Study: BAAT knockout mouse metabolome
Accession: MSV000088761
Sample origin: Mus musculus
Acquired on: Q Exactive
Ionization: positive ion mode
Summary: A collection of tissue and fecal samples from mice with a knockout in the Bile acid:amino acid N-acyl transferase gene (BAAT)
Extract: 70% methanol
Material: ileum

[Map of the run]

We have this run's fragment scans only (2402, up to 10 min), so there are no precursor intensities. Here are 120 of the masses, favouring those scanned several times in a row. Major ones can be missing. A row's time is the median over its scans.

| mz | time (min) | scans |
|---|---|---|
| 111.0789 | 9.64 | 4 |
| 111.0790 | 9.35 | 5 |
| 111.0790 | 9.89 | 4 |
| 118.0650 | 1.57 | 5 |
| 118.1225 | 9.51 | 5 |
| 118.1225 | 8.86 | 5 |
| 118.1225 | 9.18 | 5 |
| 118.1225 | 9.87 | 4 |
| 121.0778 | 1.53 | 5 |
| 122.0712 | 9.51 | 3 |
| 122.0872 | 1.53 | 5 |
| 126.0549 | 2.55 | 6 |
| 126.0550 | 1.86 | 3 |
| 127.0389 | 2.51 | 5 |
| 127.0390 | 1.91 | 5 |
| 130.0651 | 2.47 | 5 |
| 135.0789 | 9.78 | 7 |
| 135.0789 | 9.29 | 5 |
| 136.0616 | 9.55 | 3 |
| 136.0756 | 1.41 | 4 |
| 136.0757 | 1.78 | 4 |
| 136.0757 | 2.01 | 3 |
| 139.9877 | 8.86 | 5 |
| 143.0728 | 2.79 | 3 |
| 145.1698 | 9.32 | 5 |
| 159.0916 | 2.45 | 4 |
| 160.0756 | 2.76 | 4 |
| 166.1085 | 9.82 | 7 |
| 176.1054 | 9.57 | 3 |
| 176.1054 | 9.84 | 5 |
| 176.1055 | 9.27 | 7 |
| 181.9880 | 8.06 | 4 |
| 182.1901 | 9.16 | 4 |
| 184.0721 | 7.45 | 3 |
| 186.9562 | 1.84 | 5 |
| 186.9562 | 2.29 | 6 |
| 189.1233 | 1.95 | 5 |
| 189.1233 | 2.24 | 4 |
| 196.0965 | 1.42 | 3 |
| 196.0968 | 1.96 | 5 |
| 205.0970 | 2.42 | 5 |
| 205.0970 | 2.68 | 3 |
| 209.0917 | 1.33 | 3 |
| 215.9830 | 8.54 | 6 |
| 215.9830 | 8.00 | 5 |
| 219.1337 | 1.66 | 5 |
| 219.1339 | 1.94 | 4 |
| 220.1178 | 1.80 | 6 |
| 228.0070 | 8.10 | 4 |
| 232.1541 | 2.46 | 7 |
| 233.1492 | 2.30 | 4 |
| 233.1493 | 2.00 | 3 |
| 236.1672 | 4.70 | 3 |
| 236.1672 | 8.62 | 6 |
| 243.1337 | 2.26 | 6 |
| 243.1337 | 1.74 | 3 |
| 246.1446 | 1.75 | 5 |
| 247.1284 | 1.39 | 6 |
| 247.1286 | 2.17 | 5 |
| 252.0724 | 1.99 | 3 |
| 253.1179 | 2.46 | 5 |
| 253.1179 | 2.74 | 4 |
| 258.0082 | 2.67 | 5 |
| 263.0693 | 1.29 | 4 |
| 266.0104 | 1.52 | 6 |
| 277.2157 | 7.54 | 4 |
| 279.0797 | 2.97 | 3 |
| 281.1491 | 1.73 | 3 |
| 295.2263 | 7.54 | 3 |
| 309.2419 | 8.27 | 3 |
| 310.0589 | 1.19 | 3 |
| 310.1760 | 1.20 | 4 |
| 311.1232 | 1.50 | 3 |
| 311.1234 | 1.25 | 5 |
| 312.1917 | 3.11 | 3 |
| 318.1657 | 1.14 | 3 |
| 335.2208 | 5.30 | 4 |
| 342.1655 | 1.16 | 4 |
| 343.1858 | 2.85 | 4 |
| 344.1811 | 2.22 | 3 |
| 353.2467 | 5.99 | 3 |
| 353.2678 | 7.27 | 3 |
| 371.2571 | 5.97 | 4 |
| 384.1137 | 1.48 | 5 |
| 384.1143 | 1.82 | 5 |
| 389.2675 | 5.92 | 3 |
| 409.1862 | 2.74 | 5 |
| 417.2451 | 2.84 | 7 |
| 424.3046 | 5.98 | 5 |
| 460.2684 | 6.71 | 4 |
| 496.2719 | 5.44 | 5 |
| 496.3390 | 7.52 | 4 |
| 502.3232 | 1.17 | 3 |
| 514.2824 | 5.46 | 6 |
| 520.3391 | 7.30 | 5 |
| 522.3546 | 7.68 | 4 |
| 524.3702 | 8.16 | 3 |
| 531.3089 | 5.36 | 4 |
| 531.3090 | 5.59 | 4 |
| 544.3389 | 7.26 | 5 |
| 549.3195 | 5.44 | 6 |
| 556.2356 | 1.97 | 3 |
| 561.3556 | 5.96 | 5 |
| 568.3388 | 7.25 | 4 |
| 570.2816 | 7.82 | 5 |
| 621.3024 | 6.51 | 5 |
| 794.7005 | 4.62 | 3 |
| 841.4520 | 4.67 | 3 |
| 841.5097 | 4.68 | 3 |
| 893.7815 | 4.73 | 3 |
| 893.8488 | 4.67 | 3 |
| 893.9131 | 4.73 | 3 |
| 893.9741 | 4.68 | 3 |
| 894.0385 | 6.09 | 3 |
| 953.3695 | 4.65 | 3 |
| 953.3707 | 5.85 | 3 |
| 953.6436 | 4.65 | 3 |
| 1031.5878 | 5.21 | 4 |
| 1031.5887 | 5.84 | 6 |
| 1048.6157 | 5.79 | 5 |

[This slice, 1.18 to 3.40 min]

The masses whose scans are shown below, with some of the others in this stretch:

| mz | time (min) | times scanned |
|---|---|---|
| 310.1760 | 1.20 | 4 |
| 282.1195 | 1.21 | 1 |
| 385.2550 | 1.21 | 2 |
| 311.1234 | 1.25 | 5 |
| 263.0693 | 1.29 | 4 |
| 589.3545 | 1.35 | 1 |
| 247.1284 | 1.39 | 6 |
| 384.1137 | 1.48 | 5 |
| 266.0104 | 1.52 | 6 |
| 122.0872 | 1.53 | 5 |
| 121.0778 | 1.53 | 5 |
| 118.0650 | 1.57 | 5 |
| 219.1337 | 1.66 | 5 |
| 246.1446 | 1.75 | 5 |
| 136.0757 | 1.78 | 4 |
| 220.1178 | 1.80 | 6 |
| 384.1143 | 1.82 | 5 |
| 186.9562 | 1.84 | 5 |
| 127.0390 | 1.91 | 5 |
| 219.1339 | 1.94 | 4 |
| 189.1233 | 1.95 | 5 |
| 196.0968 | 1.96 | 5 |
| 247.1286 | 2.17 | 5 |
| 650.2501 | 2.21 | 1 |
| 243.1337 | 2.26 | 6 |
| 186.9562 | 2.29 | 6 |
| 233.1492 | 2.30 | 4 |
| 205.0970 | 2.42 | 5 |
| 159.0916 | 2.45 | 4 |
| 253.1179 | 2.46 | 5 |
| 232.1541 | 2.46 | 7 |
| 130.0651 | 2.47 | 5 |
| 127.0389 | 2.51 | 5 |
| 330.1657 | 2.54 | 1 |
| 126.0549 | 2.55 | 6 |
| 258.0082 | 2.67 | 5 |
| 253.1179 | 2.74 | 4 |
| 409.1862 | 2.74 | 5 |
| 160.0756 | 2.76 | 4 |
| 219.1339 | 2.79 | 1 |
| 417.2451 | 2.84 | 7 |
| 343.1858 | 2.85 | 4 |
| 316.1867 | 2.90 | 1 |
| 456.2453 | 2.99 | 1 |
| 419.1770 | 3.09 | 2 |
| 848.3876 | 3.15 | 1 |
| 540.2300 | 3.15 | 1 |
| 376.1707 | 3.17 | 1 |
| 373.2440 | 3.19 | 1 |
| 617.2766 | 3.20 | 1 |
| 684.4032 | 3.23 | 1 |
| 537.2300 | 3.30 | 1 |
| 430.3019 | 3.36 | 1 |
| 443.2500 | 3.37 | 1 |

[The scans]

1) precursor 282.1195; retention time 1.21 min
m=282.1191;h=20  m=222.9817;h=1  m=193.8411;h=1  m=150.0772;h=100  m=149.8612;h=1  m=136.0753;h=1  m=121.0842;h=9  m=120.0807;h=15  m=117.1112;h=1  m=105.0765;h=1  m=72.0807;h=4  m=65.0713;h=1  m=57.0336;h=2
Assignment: Composition C11H16N5O4+; not identified further. Estimated probability 1.00. Class: Purine nucleosides.
Fragment ions:
72.0807 C4H10N+
120.0807 C8H10N+
150.0772 C6H8N5+
282.1191 C11H16N5O4+ precursor

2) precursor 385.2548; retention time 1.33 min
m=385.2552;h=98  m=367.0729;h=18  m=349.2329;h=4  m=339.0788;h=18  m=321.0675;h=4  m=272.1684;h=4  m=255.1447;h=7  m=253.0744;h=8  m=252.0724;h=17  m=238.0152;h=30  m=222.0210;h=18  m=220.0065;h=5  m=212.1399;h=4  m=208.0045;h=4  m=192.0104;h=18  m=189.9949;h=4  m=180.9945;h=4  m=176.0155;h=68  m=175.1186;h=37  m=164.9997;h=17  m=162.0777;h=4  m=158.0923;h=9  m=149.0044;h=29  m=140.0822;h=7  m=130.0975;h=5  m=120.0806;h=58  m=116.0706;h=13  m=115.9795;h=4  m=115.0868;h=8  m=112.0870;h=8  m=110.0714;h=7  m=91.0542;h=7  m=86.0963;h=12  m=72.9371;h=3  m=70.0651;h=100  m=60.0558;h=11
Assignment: [M+H]+ of C17H32N6O4; probably Ile-Pro-Arg, CCC(C)C(N)C(=O)N1CCCC1C(=O)NC(CCCN=C(N)N)C(=O)O or a near isomer.

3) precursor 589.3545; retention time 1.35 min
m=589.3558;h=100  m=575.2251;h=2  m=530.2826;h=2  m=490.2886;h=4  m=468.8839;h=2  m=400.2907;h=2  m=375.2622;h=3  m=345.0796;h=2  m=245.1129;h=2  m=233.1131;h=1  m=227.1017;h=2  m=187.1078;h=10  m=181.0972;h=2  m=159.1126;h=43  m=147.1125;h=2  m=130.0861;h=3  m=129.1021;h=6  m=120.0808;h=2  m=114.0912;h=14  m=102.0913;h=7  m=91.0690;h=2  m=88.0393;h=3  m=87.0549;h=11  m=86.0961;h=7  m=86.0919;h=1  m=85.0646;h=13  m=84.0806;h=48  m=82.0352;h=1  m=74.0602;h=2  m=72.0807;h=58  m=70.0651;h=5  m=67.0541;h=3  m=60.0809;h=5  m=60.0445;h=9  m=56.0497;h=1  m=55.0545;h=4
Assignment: Tentative composition C26H49N6O9+. This ion alone may not settle the call. Estimated probability 0.81.
Fragment ions:
55.0545 C4H7+
60.0445 C2H6NO+
60.0809 C3H10N+
67.0541 C5H7+
70.0651 C4H8N+
72.0807 C4H10N+
84.0806 C5H10N+
85.0646 C5H9O+
86.0961 C5H12N+
87.0549 C3H7N2O+
88.0393 C3H6NO2+
102.0913 C5H12NO+
114.0912 C6H12NO+
129.1021 C6H13N2O+
130.0861 C6H12NO2+
159.1126 C7H15N2O2+
187.1078 C8H15N2O3+
227.1017 C10H15N2O4+
245.1129 C10H17N2O5+
589.3558 C26H49N6O9+ precursor

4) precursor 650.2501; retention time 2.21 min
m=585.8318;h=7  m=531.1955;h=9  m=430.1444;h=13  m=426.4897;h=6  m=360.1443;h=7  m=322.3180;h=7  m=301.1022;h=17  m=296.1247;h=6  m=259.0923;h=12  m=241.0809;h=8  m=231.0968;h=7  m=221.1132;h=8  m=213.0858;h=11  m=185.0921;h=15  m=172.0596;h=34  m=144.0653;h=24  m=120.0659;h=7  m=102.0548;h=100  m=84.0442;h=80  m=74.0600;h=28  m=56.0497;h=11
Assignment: C25H40N5O15+; most likely C25H39N5O15 as [M+H]+. No structure assigned. Estimated probability 0.98. Class: Polypeptides.
Fragment ions:
56.0497 C3H6N+
74.0600 C3H8NO+
84.0442 C4H6NO+
102.0548 C4H8NO2+
120.0659 C4H10NO3+
144.0653 C6H10NO3+
172.0596 C7H10NO4+
185.0921 C8H13N2O3+
213.0858 C9H13N2O4+
221.1132 C8H17N2O5+
231.0968 C9H15N2O5+
241.0809 C10H13N2O5+
259.0923 C10H15N2O6+
301.1022 C12H17N2O7+
360.1443 C19H22NO6+
430.1444 C17H24N3O10+
Structure candidates for C25H39N5O15 [M+H]+, most likely first:
CC(=O)NC(CCC(=O)O)C(=O)NC(CCC(=O)O)C(=O)NC(CCC(=O)O)C(=O)NC(C(=O)NC(C(=O)O)C(C)O)C(C)O (in silico) 0.19
other 0.81

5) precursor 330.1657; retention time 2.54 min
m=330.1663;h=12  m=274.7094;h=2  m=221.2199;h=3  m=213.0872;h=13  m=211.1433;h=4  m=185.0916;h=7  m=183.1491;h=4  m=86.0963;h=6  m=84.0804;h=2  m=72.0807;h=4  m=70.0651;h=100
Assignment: C14H24N3O6+; most likely C14H23N3O6 as [M+H]+. No structure assigned. Estimated probability 1.00.
Fragment ions:
70.0651 C4H8N+
86.0963 C5H12N+
185.0916 C8H13N2O3+
211.1433 C11H19N2O2+
213.0872 C9H13N2O4+
330.1663 C14H24N3O6+ precursor
Structure candidates for C14H23N3O6 [M+H]+, most likely first:
Pro-Asp-Val, CC(C)C(NC(=O)C(CC(=O)O)NC(=O)C1CCCN1)C(=O)O 0.48
other 0.52

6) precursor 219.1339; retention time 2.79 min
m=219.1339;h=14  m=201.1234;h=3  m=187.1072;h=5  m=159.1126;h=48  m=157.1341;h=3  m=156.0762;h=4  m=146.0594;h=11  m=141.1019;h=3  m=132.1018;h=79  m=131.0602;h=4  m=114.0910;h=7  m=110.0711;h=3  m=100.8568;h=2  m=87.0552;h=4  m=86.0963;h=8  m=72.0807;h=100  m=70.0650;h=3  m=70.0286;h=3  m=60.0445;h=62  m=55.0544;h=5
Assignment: Composition C9H19N2O4+; not identified further. Estimated probability 1.00. Class: Carboxylic acids and derivatives.
Fragment ions:
55.0544 C4H7+
60.0445 C2H6NO+
72.0807 C4H10N+
86.0963 C5H12N+
114.0910 C6H12NO+
132.1018 C6H14NO2+ (C3H5NO2 lost)
159.1126 C7H15N2O2+ (C2H4O2 lost)
187.1072 C8H15N2O3+ (CH4O lost)
219.1339 C9H19N2O4+ precursor

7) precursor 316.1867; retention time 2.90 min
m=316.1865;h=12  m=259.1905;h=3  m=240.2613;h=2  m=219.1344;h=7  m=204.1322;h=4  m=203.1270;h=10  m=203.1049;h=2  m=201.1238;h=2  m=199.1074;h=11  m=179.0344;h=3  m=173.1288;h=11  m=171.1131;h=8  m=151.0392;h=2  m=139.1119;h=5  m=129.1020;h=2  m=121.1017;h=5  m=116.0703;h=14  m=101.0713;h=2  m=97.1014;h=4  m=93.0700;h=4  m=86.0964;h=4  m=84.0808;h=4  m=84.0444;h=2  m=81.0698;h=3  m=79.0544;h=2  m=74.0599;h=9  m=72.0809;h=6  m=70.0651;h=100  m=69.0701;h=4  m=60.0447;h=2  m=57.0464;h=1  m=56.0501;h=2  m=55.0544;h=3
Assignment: C14H26N3O5+; most likely C14H25N3O5 as [M+H]+. No structure assigned. Estimated probability 0.96.
Fragment ions:
70.0651 C4H8N+
72.0809 C4H10N+
74.0599 C3H8NO+
116.0703 C5H10NO2+
121.1017 C9H13+
139.1119 C9H15O+
171.1131 C8H15N2O2+
173.1288 C8H17N2O2+
199.1074 C9H15N2O3+
203.1270 C10H19O4+
219.1344 C9H19N2O4+ (C5H7NO lost)
316.1865 C14H26N3O5+ precursor
Structure candidates for C14H25N3O5 [M+H]+, most likely first:
Pro-Thr-Val, CC(C)C(NC(=O)C(NC(=O)C1CCCN1)C(C)O)C(=O)O 0.16
other 0.84

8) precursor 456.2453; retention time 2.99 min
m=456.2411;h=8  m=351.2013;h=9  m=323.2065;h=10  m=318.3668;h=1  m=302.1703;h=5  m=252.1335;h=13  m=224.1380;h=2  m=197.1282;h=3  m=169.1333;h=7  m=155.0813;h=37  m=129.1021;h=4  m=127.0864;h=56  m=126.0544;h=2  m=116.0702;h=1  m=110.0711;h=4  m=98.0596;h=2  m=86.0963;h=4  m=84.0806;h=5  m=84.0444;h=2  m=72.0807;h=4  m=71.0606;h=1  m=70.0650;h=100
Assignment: C20H34N5O7+; most likely C20H33N5O7 as [M+H]+. No structure assigned. Estimated probability 1.00. Class: Polypeptides.
Fragment ions:
70.0650 C4H8N+
72.0807 C4H10N+
84.0806 C5H10N+
110.0711 C5H8N3+
127.0864 C6H11N2O+
155.0813 C7H11N2O2+
169.1333 C9H17N2O+
252.1335 C12H18N3O3+
302.1703 C13H24N3O5+
351.2013 C17H27N4O4+
456.2411 C20H34N5O7+ precursor
Structure candidates for C20H33N5O7 [M+H]+, most likely first:
CC(C)C(NC(=O)C1CCCN1C(=O)C1CCCN1C(=O)CN)C(=O)NC(CO)C(=O)O (in silico) 0.22
other 0.78

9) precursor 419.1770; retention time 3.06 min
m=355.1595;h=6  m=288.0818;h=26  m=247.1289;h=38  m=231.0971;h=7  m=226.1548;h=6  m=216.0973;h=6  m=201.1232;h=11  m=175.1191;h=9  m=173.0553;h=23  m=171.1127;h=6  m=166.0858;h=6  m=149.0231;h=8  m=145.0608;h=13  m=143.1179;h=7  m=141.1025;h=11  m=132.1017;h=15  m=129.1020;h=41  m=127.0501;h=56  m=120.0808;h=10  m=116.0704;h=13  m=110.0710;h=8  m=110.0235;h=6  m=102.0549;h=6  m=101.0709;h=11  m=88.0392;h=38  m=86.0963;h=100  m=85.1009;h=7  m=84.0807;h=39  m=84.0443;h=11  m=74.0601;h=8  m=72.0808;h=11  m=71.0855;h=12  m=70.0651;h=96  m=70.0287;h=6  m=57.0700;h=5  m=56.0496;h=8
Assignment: C16H27N4O9+; most likely C16H26N4O9 as [M+H]+. No structure assigned. Estimated probability 0.98. Class: Polypeptides.
Fragment ions:
56.0496 C3H6N+
57.0700 C4H9+
70.0287 C3H4NO+
70.0651 C4H8N+
71.0855 C5H11+
72.0808 C4H10N+
74.0601 C3H8NO+
84.0443 C4H6NO+
84.0807 C5H10N+
85.1009 C6H13+
86.0963 C5H12N+
88.0392 C3H6NO2+
101.0709 C4H9N2O+
102.0549 C4H8NO2+
110.0235 C5H4NO2+
110.0710 C5H8N3+
116.0704 C5H10NO2+
120.0808 C8H10N+
127.0501 C5H7N2O2+
129.1020 C6H13N2O+
132.1017 C6H14NO2+
141.1025 C7H13N2O+
143.1179 C7H15N2O+
145.0608 C5H9N2O3+
149.0231 C8H5O3+
166.0858 C9H12NO2+
171.1127 C8H15N2O2+
173.0553 C6H9N2O4+
175.1191 C6H15N4O2+
201.1232 C9H17N2O3+
216.0973 C8H14N3O4+
226.1548 C11H20N3O2+
231.0971 C9H15N2O5+
247.1289 C10H19N2O5+
288.0818 C10H14N3O7+
355.1595 C15H23N4O6+ (CH2O2 + H2O lost)
Structure candidates for C16H26N4O9 [M+H]+, most likely first:
CCC(C)C(NC(=O)C(CC(=O)O)NC(=O)C(CC(=O)O)NC(=O)CN)C(=O)O (in silico) 0.08
CC(C)CC(NC(=O)C(CC(=O)O)NC(=O)C(CC(=O)O)NC(=O)CN)C(=O)O (in silico) 0.06
other 0.86

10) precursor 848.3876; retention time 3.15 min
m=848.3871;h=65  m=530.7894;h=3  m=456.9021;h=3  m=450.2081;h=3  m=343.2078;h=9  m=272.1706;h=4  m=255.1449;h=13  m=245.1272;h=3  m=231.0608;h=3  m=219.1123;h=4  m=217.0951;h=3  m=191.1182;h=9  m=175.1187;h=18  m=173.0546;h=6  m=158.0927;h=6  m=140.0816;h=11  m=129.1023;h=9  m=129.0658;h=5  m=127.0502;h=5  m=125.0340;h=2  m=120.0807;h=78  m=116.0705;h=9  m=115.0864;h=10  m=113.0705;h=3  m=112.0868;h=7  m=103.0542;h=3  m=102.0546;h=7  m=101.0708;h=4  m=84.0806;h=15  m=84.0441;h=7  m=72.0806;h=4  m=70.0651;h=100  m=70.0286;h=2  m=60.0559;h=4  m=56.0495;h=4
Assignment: C36H54N11O13+; most likely C36H53N11O13 as [M+H]+. No structure assigned. Estimated probability 0.94. Class: Polypeptides.
Fragment ions:
70.0651 C4H8N+
84.0441 C4H6NO+
84.0806 C5H10N+
101.0708 C4H9N2O+
102.0546 C4H8NO2+
112.0868 C5H10N3+
115.0864 C5H11N2O+
116.0705 C5H10NO2+
120.0807 C8H10N+
127.0502 C5H7N2O2+
129.0658 C5H9N2O2+
129.1023 C6H13N2O+
140.0816 C6H10N3O+
158.0927 C6H12N3O2+
173.0546 C6H9N2O4+
175.1187 C6H15N4O2+
191.1182 C11H15N2O+
219.1123 C12H15N2O2+
255.1449 C11H19N4O3+
848.3871 C36H54N11O13+ precursor

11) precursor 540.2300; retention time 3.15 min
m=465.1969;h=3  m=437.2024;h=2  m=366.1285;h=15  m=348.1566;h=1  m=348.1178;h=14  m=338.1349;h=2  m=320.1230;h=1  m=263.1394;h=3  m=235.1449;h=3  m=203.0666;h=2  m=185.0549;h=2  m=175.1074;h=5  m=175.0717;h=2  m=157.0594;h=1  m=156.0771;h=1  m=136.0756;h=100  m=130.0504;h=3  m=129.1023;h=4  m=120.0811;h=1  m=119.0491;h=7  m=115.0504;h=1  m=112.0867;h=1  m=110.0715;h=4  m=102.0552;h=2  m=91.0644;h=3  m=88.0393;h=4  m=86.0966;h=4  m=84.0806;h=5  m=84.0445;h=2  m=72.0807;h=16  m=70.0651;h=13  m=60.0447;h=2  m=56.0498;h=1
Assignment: C23H34N5O10+; most likely C23H33N5O10 as [M+H]+. No structure assigned. Estimated probability 0.96. Class: Polypeptides.
Fragment ions:
70.0651 C4H8N+
72.0807 C4H10N+
84.0806 C5H10N+
88.0393 C3H6NO2+
119.0491 C8H7O+
129.1023 C6H13N2O+
136.0756 C8H10NO+
175.1074 C7H15N2O3+
348.1178 C16H18N3O6+
366.1285 C16H20N3O7+

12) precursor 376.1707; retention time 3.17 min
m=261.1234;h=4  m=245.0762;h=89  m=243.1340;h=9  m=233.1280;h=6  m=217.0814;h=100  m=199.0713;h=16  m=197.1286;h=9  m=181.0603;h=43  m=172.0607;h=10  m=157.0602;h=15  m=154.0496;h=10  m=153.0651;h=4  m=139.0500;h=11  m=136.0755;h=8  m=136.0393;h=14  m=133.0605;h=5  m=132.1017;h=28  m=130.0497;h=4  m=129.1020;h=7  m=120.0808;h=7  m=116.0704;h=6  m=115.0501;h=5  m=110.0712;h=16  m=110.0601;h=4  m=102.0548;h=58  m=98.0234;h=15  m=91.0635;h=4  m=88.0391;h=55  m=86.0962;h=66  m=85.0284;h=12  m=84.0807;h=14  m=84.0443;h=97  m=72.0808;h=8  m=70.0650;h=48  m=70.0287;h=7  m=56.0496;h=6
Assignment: C15H26N3O8+; most likely C15H25N3O8 as [M+H]+. No structure assigned. Estimated probability 0.97. Class: Polypeptides.
Fragment ions:
56.0496 C3H6N+
70.0287 C3H4NO+
70.0650 C4H8N+
72.0808 C4H10N+
84.0443 C4H6NO+
84.0807 C5H10N+
85.0284 C4H5O2+
86.0962 C5H12N+
88.0391 C3H6NO2+
98.0234 C4H4NO2+
102.0548 C4H8NO2+
110.0712 C5H8N3+
115.0501 C4H7N2O2+
116.0704 C5H10NO2+
120.0808 C8H10N+
129.1020 C6H13N2O+
132.1017 C6H14NO2+
133.0605 C4H9N2O3+
136.0393 C7H6NO2+
136.0755 C8H10NO+
139.0500 C6H7N2O2+
153.0651 C7H9N2O2+
154.0496 C7H8NO3+
157.0602 C6H9N2O3+
172.0607 C7H10NO4+
181.0603 C8H9N2O3+
197.1286 C10H17N2O2+
199.0713 C8H11N2O4+
217.0814 C8H13N2O5+
233.1280 C13H17N2O2+
243.1340 C11H19N2O4+
245.0762 C9H13N2O6+
Structure candidates for C15H25N3O8 [M+H]+, most likely first:
Asp-Glu-Leu, CC(C)CC(NC(=O)C(CCC(=O)O)NC(=O)C(N)CC(=O)O)C(=O)O 0.10
Asp-Glu-Ile, CCC(C)C(NC(=O)C(CCC(=O)O)NC(=O)C(N)CC(=O)O)C(=O)O 0.07
Glu-Asp-Ile, CCC(C)C(NC(=O)C(CC(=O)O)NC(=O)C(N)CCC(=O)O)C(=O)O 0.04
other 0.79

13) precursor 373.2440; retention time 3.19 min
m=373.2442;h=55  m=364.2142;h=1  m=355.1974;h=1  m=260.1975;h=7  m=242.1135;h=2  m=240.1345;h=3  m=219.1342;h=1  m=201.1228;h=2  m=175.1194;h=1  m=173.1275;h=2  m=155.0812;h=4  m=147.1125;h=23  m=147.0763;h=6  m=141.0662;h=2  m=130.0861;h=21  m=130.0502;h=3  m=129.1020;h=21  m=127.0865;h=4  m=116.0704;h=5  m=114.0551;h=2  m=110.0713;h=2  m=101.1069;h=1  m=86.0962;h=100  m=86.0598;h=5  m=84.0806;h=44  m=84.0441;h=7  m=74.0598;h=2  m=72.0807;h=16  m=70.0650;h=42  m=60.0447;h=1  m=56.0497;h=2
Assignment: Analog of leucylvalyllysine (CC(C)CC(N)C(=O)NC(C(=O)NC(CCCCN)C(=O)O)C(C)C); mass difference +13.9793, +O -H2. That gives C17H32N4O5 ([M+H]+). The scaffold is a hypothesis.
Fragment ions:
70.0650 C4H8N+
72.0807 C4H10N+
84.0441 C4H6NO+
84.0806 C5H10N+
86.0598 C4H8NO+
86.0962 C5H12N+
110.0713 C5H8N3+
116.0704 C5H10NO2+
127.0865 C6H11N2O+
129.1020 C6H13N2O+
130.0502 C5H8NO3+
130.0861 C6H12NO2+
141.0662 C6H9N2O2+
147.0763 C5H11N2O3+
147.1125 C6H15N2O2+
155.0812 C7H11N2O2+
242.1135 C10H16N3O4+
373.2442 C17H33N4O5+ precursor

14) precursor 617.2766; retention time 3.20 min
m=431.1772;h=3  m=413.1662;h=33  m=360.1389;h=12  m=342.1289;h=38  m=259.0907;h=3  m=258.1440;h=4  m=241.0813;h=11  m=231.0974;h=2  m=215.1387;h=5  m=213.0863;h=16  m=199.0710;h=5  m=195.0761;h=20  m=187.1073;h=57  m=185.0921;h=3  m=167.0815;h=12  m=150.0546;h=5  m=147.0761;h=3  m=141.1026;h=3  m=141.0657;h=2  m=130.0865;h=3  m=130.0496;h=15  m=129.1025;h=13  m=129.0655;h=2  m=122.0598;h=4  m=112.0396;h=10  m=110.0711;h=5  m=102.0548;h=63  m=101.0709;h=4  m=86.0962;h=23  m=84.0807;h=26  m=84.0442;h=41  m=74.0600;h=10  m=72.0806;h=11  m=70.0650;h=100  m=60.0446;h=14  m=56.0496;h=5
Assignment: C25H41N6O12+; most likely C25H40N6O12 as [M+H]+. No structure assigned. Estimated probability 0.96. Class: Polypeptides.
Fragment ions:
56.0496 C3H6N+
60.0446 C2H6NO+
70.0650 C4H8N+
72.0806 C4H10N+
74.0600 C3H8NO+
84.0442 C4H6NO+
84.0807 C5H10N+
86.0962 C5H12N+
102.0548 C4H8NO2+
110.0711 C5H8N3+
112.0396 C5H6NO2+
129.1025 C6H13N2O+
130.0496 C5H8NO3+
150.0546 C8H8NO2+
167.0815 C8H11N2O2+
187.1073 C8H15N2O3+
195.0761 C9H11N2O3+
199.0710 C8H11N2O4+
213.0863 C9H13N2O4+
215.1387 C10H19N2O3+
241.0813 C10H13N2O5+
342.1289 C14H20N3O7+
360.1389 C14H22N3O8+
Structure candidates for C25H40N6O12 [M+H]+, most likely first:
CC(=O)NC(CO)C(=O)NC(CCC(=O)O)C(=O)NC(C(=O)NC(C)C(=O)N1CCCC1C(=O)NC(C)C(=O)O)C(C)O (in silico) 0.12
other 0.88

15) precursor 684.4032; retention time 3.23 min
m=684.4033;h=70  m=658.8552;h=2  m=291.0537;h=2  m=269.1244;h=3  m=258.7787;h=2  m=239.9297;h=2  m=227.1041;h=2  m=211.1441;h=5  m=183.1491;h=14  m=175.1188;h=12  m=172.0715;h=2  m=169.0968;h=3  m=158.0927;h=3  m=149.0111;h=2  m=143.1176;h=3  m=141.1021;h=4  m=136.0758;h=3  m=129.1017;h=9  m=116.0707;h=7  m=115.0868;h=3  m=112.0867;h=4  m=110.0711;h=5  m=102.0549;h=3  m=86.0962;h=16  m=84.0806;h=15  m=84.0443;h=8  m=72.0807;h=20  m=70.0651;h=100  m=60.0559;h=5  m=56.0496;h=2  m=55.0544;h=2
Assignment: Composition C30H54N9O9+; not identified further. Estimated probability 0.93. Class: Polypeptides.
Fragment ions:
70.0651 C4H8N+
72.0807 C4H10N+
84.0443 C4H6NO+
84.0806 C5H10N+
86.0962 C5H12N+
110.0711 C5H8N3+
116.0707 C5H10NO2+
129.1017 C6H13N2O+
175.1188 C6H15N4O2+
183.1491 C10H19N2O+
211.1441 C11H19N2O2+
684.4033 C30H54N9O9+ precursor

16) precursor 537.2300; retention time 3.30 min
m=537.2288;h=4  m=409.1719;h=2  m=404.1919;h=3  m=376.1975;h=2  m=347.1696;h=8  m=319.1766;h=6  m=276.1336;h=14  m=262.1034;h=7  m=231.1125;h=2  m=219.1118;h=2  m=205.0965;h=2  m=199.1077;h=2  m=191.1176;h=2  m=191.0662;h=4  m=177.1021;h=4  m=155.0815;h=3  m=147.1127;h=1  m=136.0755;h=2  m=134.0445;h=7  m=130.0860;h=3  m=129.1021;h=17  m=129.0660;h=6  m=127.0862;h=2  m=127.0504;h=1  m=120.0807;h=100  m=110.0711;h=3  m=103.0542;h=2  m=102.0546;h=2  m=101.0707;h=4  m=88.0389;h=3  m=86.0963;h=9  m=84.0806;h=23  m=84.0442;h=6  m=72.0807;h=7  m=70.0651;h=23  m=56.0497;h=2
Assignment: C23H33N6O9+; most likely C23H32N6O9 as [M+H]+. No structure assigned. Estimated probability 0.97.
Fragment ions:
70.0651 C4H8N+
72.0807 C4H10N+
84.0442 C4H6NO+
84.0806 C5H10N+
86.0963 C5H12N+
120.0807 C8H10N+
129.0660 C5H9N2O2+
129.1021 C6H13N2O+
134.0445 C4H8NO4+
177.1021 C10H13N2O+
191.0662 C6H11N2O5+
262.1034 C9H16N3O6+
276.1336 C14H18N3O3+
319.1766 C16H23N4O3+
537.2288 C23H33N6O9+ precursor

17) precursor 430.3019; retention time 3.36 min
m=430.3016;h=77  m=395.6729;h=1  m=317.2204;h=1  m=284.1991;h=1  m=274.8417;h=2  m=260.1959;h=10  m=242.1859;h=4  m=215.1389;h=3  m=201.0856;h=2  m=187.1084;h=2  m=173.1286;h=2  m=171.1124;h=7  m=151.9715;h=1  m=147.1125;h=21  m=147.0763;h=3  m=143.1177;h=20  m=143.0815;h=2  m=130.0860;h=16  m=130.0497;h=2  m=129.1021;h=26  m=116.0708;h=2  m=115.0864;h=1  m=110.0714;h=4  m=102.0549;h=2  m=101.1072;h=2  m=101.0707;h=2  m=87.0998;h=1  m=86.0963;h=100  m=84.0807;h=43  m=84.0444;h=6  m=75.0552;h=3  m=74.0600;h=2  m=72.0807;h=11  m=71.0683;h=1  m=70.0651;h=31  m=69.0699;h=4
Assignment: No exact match. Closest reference: isoleucylisoleucyllysine, CCC(C)C(N)C(=O)NC(C(=O)NC(CCCCN)C(=O)O)C(C)CC ([M+H]+ 373.2809), shifted by +57.0215 (+C2H3NO). Formula C20H39N5O5, [M+H]+. The scaffold is a hypothesis.
Fragment ions:
70.0651 C4H8N+
72.0807 C4H10N+
74.0600 C3H8NO+
84.0444 C4H6NO+
84.0807 C5H10N+
86.0963 C5H12N+
101.1072 C5H13N2+
102.0549 C4H8NO2+
110.0714 C5H8N3+
116.0708 C5H10NO2+
129.1021 C6H13N2O+
130.0497 C5H8NO3+
130.0860 C6H12NO2+
143.0815 C6H11N2O2+
143.1177 C7H15N2O+
147.1125 C6H15N2O2+
187.1084 C8H15N2O3+
242.1859 C12H24N3O2+
260.1959 C12H26N3O3+
430.3016 C20H40N5O5+ precursor

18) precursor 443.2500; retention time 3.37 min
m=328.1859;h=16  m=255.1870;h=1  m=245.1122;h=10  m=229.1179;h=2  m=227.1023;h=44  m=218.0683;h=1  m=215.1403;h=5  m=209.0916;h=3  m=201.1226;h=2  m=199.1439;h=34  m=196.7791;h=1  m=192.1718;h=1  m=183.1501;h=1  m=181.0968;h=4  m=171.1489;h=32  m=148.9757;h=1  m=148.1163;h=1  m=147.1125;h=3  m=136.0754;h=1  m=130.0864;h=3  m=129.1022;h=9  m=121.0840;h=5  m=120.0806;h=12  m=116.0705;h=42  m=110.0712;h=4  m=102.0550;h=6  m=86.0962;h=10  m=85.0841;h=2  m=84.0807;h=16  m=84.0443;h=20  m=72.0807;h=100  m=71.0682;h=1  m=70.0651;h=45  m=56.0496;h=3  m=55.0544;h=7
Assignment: C20H35N4O7+; most likely C20H34N4O7 as [M+H]+. No structure assigned. Estimated probability 0.98. Class: Carboxylic acids and derivatives.
Fragment ions:
55.0544 C4H7+
70.0651 C4H8N+
72.0807 C4H10N+
84.0443 C4H6NO+
84.0807 C5H10N+
86.0962 C5H12N+
102.0550 C4H8NO2+
116.0705 C5H10NO2+
120.0806 C8H10N+
129.1022 C6H13N2O+
171.1489 C9H19N2O+
199.1439 C10H19N2O2+
227.1023 C10H15N2O4+
245.1122 C10H17N2O5+
328.1859 C15H26N3O5+
Structure candidates for C20H34N4O7 [M+H]+, most likely first:
CC(C)C(N)C(=O)NC(C(=O)NC(CCC(=O)O)C(=O)N1CCCC1C(=O)O)C(C)C (in silico) 0.18
other 0.82

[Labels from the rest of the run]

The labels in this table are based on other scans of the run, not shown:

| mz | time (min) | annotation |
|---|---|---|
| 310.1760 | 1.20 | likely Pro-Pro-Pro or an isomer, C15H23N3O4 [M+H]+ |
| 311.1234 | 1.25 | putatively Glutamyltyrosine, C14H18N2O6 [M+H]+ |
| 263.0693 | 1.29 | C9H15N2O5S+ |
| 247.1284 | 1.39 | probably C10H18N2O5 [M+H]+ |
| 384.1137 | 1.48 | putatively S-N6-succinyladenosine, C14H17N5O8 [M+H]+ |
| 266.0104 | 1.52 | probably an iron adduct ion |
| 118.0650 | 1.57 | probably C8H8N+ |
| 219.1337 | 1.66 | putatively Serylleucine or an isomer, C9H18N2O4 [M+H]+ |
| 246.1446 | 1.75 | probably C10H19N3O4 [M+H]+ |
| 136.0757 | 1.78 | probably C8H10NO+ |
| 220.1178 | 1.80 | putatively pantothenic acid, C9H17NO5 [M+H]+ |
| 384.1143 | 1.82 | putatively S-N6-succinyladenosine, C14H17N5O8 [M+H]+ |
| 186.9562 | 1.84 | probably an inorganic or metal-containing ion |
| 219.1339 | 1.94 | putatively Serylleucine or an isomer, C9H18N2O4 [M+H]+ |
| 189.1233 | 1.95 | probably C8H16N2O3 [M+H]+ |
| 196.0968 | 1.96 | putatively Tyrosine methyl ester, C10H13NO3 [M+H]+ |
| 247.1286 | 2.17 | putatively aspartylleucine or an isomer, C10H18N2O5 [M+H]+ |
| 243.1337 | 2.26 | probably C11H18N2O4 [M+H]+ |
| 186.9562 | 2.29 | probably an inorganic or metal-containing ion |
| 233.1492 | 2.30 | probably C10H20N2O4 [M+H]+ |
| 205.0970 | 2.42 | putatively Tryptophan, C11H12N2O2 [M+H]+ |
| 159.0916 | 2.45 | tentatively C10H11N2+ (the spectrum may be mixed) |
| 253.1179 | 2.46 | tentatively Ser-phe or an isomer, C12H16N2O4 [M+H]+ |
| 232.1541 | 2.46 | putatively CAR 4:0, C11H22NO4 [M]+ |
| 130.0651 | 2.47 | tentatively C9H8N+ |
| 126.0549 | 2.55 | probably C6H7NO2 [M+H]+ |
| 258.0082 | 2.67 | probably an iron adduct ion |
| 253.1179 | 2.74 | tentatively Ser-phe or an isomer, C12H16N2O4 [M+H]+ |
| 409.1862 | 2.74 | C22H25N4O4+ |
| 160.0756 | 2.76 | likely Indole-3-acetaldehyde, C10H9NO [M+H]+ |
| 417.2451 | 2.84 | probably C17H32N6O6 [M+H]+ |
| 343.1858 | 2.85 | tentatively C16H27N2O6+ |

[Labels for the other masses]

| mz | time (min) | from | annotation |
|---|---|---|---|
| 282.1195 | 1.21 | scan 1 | C11H16N5O4+ |
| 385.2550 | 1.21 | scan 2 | likely Ile-Pro-Arg or an isomer, C17H32N6O4 [M+H]+ |
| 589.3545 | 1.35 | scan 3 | tentatively C26H49N6O9+ |
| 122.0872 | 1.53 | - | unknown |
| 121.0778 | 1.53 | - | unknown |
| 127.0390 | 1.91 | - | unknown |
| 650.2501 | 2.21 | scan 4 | probably C25H39N5O15 [M+H]+ |
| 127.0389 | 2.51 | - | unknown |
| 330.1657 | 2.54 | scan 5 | probably C14H23N3O6 [M+H]+ |
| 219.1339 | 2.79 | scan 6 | C9H19N2O4+ |
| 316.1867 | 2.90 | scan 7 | probably C14H25N3O5 [M+H]+ |
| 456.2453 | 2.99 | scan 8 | probably C20H33N5O7 [M+H]+ |
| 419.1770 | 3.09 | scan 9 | probably C16H26N4O9 [M+H]+ |
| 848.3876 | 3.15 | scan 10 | probably C36H53N11O13 [M+H]+ |
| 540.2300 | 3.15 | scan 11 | probably C23H33N5O10 [M+H]+ |
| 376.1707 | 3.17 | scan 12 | probably C15H25N3O8 [M+H]+ |
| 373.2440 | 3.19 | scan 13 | probably C17H32N4O5 [M+H]+ |
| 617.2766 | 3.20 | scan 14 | probably C25H40N6O12 [M+H]+ |
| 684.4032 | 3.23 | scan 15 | C30H54N9O9+ |
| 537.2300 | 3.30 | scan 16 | probably C23H32N6O9 [M+H]+ |
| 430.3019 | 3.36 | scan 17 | probably C20H39N5O5 [M+H]+ |
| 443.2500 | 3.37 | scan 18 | probably C20H34N4O7 [M+H]+ |